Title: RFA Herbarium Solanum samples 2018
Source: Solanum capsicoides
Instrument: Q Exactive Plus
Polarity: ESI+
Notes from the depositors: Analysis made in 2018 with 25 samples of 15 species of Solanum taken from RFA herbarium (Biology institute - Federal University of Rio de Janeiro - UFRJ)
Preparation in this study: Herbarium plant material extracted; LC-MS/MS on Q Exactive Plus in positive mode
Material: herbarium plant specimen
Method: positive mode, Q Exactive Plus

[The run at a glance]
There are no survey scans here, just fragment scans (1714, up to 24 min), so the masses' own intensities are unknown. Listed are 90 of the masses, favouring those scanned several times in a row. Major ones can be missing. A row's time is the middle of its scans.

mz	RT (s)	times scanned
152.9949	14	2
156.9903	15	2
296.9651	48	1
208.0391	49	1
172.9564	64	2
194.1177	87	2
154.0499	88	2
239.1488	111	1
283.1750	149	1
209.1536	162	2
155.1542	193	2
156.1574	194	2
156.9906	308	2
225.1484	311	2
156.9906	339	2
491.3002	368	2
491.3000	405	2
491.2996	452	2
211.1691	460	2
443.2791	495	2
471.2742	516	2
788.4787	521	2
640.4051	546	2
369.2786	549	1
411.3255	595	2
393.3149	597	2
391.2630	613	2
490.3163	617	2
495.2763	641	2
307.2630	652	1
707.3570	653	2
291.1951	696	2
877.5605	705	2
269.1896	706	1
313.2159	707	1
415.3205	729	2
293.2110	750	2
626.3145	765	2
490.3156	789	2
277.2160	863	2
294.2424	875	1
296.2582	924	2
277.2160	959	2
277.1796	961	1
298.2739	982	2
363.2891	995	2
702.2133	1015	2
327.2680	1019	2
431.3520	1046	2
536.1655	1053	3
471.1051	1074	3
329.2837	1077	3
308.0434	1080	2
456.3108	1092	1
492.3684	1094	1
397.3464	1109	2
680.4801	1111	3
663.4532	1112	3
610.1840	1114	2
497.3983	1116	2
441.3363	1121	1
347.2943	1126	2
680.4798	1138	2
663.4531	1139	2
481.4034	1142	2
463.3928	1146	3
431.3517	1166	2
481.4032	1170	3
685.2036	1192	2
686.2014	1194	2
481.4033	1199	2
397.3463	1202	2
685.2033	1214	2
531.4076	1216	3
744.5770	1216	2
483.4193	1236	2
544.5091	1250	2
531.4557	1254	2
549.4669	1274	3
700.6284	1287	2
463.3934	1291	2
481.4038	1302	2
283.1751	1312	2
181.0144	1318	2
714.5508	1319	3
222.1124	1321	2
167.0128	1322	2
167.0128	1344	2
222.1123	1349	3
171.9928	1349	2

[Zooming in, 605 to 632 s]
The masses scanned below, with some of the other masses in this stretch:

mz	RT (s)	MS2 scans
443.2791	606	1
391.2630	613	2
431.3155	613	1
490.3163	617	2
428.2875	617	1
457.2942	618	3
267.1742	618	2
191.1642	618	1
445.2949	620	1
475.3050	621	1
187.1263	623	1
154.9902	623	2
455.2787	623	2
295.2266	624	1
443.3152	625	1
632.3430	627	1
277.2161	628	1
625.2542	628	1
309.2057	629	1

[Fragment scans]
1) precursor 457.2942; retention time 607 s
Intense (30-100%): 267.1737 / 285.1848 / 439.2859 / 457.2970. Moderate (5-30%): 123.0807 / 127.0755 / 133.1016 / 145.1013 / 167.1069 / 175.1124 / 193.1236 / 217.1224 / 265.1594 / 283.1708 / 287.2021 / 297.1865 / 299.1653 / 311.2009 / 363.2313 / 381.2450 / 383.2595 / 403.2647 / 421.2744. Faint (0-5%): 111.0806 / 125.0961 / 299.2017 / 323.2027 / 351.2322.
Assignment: The ion is C28H41O5+. Estimated probability 0.99. Class: Steroids and steroid derivatives.
Annotated peaks:
  111.0806 C7H11O+
  123.0807 C8H11O+
  125.0961 C8H13O+
  127.0755 C7H11O2+
  133.1016 C10H13+
  145.1013 C11H13+
  167.1069 C10H15O2+
  175.1124 C12H15O+
  217.1224 C14H17O2+
  265.1594 C19H21O+
  267.1737 C19H23O+
  285.1848 C19H25O2+
  311.2009 C21H27O2+
  351.2322 C24H31O2+
  363.2313 C25H31O2+
  421.2744 C28H37O3+ loss of 2 H2O
  457.2970 C28H41O5+ (precursor)

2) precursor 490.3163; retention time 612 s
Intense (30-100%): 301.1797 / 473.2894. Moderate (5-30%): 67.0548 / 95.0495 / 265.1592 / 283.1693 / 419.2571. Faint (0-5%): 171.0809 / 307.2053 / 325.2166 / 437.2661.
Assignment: Likely formula C28H40O6 ([M+NH4]+, ion C28H44NO6+). Estimated probability 0.79.
Annotated peaks:
  67.0548 C5H7+
  95.0495 C6H7O+
  265.1592 C19H21O+
  283.1693 C19H23O2+
  301.1797 C19H25O3+
  325.2166 C22H29O2+
  419.2571 C28H35O3+
  473.2894 C28H41O6+ loss of NH3

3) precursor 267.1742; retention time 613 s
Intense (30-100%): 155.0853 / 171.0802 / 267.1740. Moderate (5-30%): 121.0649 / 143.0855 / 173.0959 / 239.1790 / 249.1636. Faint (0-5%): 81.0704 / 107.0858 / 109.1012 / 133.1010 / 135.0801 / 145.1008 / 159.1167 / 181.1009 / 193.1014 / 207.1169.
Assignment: The ion is C19H23O+. Estimated probability 1.00. Class: Steroids and steroid derivatives.
Annotated peaks:
  81.0704 C6H9+
  107.0858 C8H11+
  109.1012 C8H13+
  121.0649 C8H9O+
  133.1010 C10H13+
  143.0855 C11H11+
  145.1008 C11H13+
  155.0853 C12H11+
  159.1167 C12H15+
  171.0802 C12H11O+ loss of C7H12
  173.0959 C12H13O+ loss of C7H10
  193.1014 C15H13+ loss of C4H10O
  239.1790 C18H23+ loss of CO
  249.1636 C19H21+ loss of H2O
  267.1740 C19H23O+ (precursor)

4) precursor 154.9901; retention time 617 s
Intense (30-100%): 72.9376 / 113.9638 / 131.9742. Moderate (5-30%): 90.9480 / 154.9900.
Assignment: Likely inorganic or metal-containing ion. Estimated probability 0.80.

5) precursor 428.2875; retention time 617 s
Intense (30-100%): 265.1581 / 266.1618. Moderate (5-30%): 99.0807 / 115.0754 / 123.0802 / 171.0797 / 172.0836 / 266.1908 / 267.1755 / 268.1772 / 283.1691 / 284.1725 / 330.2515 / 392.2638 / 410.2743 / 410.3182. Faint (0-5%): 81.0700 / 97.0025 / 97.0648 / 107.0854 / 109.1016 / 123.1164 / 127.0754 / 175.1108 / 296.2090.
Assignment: The ion is C27H39O4+. The selected precursor is its M+1 isotope peak.

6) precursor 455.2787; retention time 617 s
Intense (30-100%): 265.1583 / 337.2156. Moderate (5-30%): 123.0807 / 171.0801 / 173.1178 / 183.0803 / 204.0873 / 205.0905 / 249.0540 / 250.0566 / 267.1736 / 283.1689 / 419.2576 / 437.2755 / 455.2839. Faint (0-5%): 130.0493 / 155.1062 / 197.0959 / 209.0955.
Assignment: The ion is C28H39O5+. Estimated probability 1.00. Class: Steroids and steroid derivatives.
Annotated peaks:
  123.0807 C8H11O+
  155.1062 C9H15O2+
  171.0801 C12H11O+
  173.1178 C9H17O3+
  183.0803 C13H11O+
  209.0955 C15H13O+
  249.0540 C16H9O3+
  265.1583 C19H21O+
  267.1736 C19H23O+
  283.1689 C19H23O2+
  337.2156 C23H29O2+
  419.2576 C28H35O3+ loss of 2 H2O
  455.2839 C28H39O5+ (precursor)

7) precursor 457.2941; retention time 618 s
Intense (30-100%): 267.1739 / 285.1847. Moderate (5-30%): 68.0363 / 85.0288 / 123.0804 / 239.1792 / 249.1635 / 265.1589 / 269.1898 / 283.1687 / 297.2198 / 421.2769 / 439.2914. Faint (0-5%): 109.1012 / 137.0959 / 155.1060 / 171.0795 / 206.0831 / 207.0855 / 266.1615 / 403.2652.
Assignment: The ion is C28H41O5+. Estimated probability 1.00. Class: Steroids and steroid derivatives.
Annotated peaks:
  85.0288 C4H5O2+
  123.0804 C8H11O+
  137.0959 C9H13O+
  155.1060 C9H15O2+
  171.0795 C12H11O+
  239.1792 C18H23+
  249.1635 C19H21+
  265.1589 C19H21O+
  267.1739 C19H23O+
  269.1898 C19H25O+
  283.1687 C19H23O2+
  285.1847 C19H25O2+

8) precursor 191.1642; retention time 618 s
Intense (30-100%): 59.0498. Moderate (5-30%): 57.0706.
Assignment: Likely formula C10H22O3 ([M+H]+, ion C10H23O3+). Estimated probability 0.99. Class: Organooxygen compounds.
Annotated peaks:
  57.0706 C4H9+
  59.0498 C3H7O+
Chance of each structure for C10H22O3 [M+H]+:
  0.10 1-(1-butoxypropan-2-yloxy)propan-2-ol, CCCCOCC(C)OCC(C)O
  0.10 3-(3-butoxypropoxy)propan-1-ol, CCCCOCCCOCCCO (in silico)
  0.03 2-(2-butoxypropoxy)propan-1-ol, CCCCOC(C)COC(C)CO
  0.77 none of these

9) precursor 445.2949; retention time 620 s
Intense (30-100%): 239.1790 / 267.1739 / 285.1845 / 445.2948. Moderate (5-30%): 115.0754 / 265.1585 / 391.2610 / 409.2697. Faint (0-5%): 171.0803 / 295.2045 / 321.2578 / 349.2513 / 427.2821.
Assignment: The ion is C27H41O5+. Estimated probability 0.99. Class: Steroids and steroid derivatives.
Annotated peaks:
  115.0754 C6H11O2+
  239.1790 C18H23+
  267.1739 C19H23O+
  285.1845 C19H25O2+
  321.2578 C24H33+
  445.2948 C27H41O5+ (precursor)

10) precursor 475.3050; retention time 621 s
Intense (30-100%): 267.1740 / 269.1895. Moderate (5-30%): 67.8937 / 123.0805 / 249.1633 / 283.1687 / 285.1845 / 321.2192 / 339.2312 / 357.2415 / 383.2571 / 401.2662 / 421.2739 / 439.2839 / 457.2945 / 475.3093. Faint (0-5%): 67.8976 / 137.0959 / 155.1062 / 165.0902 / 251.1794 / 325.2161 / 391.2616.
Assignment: The ion is C28H43O6+. Estimated probability 0.99. Class: Steroids and steroid derivatives.
Annotated peaks:
  123.0805 C8H11O+
  137.0959 C9H13O+
  155.1062 C9H15O2+
  165.0902 C10H13O2+
  249.1633 C19H21+
  267.1740 C19H23O+
  269.1895 C19H25O+
  283.1687 C19H23O2+
  285.1845 C19H25O2+
  339.2312 C23H31O2+
  357.2415 C23H33O3+
  383.2571 C25H35O3+ loss of C3H8O3
  421.2739 C28H37O3+ loss of 3 H2O
  439.2839 C28H39O4+ loss of 2 H2O
  457.2945 C28H41O5+ loss of H2O
  475.3093 C28H43O6+ (precursor)

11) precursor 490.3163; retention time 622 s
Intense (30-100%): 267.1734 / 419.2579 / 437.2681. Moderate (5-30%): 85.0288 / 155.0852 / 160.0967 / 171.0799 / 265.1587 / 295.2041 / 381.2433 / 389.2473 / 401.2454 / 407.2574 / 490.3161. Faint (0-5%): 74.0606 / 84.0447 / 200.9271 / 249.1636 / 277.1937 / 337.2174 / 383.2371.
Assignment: Likely formula C28H40O6 ([M+NH4]+, ion C28H44NO6+). Estimated probability 0.97. Class: Steroids and steroid derivatives.
Annotated peaks:
  85.0288 C4H5O2+
  155.0852 C12H11+
  160.0967 C7H14NO3+
  171.0799 C12H11O+
  265.1587 C19H21O+
  267.1734 C19H23O+
  381.2433 C25H33O3+
  389.2473 C27H33O2+
  407.2574 C27H35O3+
  419.2579 C28H35O3+
  437.2681 C28H37O4+ loss of 2 H2O + NH3
  490.3161 C28H44NO6+ (precursor)

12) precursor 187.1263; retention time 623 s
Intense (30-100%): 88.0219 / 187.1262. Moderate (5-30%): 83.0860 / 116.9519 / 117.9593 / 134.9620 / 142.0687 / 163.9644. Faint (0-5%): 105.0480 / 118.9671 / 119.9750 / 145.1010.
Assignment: Tentatively 3-cyclohexyl-1,1-dimethylthiourea, CN(C)C(=S)NC1CCCCC1 (C9H18N2S, [M+H]+). Estimated probability 0.63.
Annotated peaks:
  83.0860 C6H11+
  88.0219 C3H6NS+ loss of C6H13N
  142.0687 C7H12NS+ loss of C2H7N
  187.1262 C9H19N2S+ (precursor)
Chance of each structure for C9H18N2S [M+H]+:
  0.63 3-cyclohexyl-1,1-dimethylthiourea, CN(C)C(=S)NC1CCCCC1
  0.37 none of these

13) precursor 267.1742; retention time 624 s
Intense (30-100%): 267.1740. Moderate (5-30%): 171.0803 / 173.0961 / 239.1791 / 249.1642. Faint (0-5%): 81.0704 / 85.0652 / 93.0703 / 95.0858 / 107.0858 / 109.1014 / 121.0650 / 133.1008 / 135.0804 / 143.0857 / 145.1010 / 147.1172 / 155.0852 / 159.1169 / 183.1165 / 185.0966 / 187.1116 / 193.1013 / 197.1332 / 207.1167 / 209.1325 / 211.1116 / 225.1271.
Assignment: The ion is C19H23O+. Estimated probability 1.00. Class: Steroids and steroid derivatives.
Annotated peaks:
  81.0704 C6H9+
  85.0652 C5H9O+
  93.0703 C7H9+
  95.0858 C7H11+
  107.0858 C8H11+
  109.1014 C8H13+
  121.0650 C8H9O+
  133.1008 C10H13+
  135.0804 C9H11O+
  143.0857 C11H11+
  145.1010 C11H13+
  147.1172 C11H15+
  155.0852 C12H11+
  159.1169 C12H15+
  171.0803 C12H11O+ loss of C7H12
  173.0961 C12H13O+ loss of C7H10
  183.1165 C14H15+ loss of C5H8O
  185.0966 C13H13O+ loss of C6H10
  187.1116 C13H15O+ loss of C6H8
  193.1013 C15H13+ loss of C4H10O
  197.1332 C15H17+ loss of C4H6O
  207.1167 C16H15+ loss of C3H8O
  209.1325 C16H17+ loss of C3H6O
  211.1116 C15H15O+ loss of C4H8
  225.1271 C16H17O+ loss of C3H6
  239.1791 C18H23+ loss of CO
  249.1642 C19H21+ loss of H2O
  267.1740 C19H23O+ (precursor)

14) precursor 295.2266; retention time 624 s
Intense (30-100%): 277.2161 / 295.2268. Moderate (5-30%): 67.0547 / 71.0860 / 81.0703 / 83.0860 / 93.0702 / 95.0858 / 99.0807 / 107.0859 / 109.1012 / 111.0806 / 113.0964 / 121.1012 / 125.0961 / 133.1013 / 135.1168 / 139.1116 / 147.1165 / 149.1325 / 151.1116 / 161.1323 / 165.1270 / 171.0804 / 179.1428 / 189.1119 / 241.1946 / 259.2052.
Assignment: The ion is C18H31O3+. Estimated probability 1.00.
Annotated peaks:
  67.0547 C5H7+
  71.0860 C5H11+
  81.0703 C6H9+
  83.0860 C6H11+
  93.0702 C7H9+
  95.0858 C7H11+
  99.0807 C6H11O+
  107.0859 C8H11+
  109.1012 C8H13+
  111.0806 C7H11O+
  113.0964 C7H13O+
  125.0961 C8H13O+
  133.1013 C10H13+
  135.1168 C10H15+
  139.1116 C9H15O+
  147.1165 C11H15+
  149.1325 C11H17+
  151.1116 C10H15O+
  161.1323 C12H17+
  165.1270 C11H17O+
  179.1428 C12H19O+
  241.1946 C18H25+ loss of 3 H2O
  259.2052 C18H27O+ loss of 2 H2O
  277.2161 C18H29O2+ loss of H2O
  295.2268 C18H31O3+ (precursor)

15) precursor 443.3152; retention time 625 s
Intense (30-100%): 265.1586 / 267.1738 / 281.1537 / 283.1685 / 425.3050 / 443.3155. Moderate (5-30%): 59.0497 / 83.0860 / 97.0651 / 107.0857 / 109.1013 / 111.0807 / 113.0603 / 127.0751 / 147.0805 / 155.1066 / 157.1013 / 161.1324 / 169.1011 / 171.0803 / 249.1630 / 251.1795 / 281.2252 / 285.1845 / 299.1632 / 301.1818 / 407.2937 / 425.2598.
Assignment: The ion is C28H43O4+. Estimated probability 0.90. Class: Steroids and steroid derivatives.
Annotated peaks:
  59.0497 C3H7O+
  83.0860 C6H11+
  97.0651 C6H9O+
  107.0857 C8H11+
  109.1013 C8H13+
  111.0807 C7H11O+
  113.0603 C6H9O2+
  127.0751 C7H11O2+
  147.0805 C10H11O+
  155.1066 C9H15O2+
  157.1013 C12H13+
  161.1324 C12H17+
  169.1011 C13H13+
  171.0803 C12H11O+
  251.1795 C19H23+
  267.1738 C19H23O+
  283.1685 C19H23O2+
  285.1845 C19H25O2+
  299.1632 C19H23O3+
  407.2937 C28H39O2+ loss of 2 H2O
  425.3050 C28H41O3+ loss of H2O
  443.3155 C28H43O4+ (precursor)

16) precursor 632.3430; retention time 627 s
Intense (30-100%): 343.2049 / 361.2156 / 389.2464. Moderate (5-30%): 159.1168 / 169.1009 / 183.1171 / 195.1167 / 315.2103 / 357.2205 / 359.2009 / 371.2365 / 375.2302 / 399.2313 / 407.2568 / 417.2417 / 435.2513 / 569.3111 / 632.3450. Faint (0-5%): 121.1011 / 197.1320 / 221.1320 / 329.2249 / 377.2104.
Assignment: Tentative composition C34H50NO10+. Estimated probability 0.80.
Annotated peaks:
  159.1168 C12H15+
  169.1009 C13H13+
  183.1171 C14H15+
  195.1167 C15H15+
  221.1320 C17H17+
  315.2103 C24H27+
  343.2049 C25H27O+
  361.2156 C25H29O2+
  377.2104 C25H29O3+
  389.2464 C27H33O2+
  407.2568 C27H35O3+
  569.3111 C33H45O8+ loss of CH5NO2
  632.3450 C34H50NO10+ (precursor)

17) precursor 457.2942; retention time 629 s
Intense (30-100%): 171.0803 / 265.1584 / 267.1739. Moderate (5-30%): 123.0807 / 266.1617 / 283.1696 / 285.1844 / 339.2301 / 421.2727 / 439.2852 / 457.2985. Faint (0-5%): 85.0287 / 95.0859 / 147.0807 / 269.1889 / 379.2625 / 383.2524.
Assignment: The ion is C28H41O5+. Estimated probability 1.00. Class: Steroids and steroid derivatives.
Annotated peaks:
  85.0287 C4H5O2+
  123.0807 C8H11O+
  171.0803 C12H11O+
  265.1584 C19H21O+
  267.1739 C19H23O+
  283.1696 C19H23O2+
  285.1844 C19H25O2+
  421.2727 C28H37O3+ loss of 2 H2O
  439.2852 C28H39O4+ loss of H2O
  457.2985 C28H41O5+ (precursor)

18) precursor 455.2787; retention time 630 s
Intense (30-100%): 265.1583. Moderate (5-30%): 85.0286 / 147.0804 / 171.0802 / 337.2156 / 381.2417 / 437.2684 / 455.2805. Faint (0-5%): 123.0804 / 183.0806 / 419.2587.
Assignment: The ion is C28H39O5+. Estimated probability 1.00. Class: Steroids and steroid derivatives.
Annotated peaks:
  85.0286 C4H5O2+
  147.0804 C10H11O+
  171.0802 C12H11O+
  265.1583 C19H21O+
  337.2156 C23H29O2+
  381.2417 C25H33O3+ loss of C3H6O2
  437.2684 C28H37O4+ loss of H2O
  455.2805 C28H39O5+ (precursor)

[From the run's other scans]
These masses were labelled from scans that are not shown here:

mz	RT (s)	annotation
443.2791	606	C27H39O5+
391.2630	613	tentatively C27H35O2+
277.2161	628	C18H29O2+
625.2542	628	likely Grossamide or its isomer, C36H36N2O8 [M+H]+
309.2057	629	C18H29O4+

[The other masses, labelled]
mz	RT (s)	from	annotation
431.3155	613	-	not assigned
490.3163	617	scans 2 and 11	probably C28H40O6 [M+NH4]+
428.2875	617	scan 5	perhaps an isotope peak of C27H39O4+
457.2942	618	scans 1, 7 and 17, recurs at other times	C28H41O5+ (perhaps background, or a peak's tail)
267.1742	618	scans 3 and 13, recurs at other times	C19H23O+ (perhaps background, or a peak's tail)
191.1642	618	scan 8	probably C10H22O3 [M+H]+
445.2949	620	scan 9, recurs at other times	C27H41O5+ (perhaps background, or a peak's tail)
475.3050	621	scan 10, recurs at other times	C28H43O6+ (perhaps background, or a peak's tail)
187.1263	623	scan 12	tentatively 3-cyclohexyl-1,1-dimethylthiourea, C9H18N2S [M+H]+
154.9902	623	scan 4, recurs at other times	probably an inorganic or metal-containing ion (perhaps background, or a peak's tail)
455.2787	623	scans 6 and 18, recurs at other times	C28H39O5+ (perhaps background, or a peak's tail)
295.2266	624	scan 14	C18H31O3+
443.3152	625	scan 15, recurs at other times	C28H43O4+ (perhaps background, or a peak's tail)
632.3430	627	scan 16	tentatively C34H50NO10+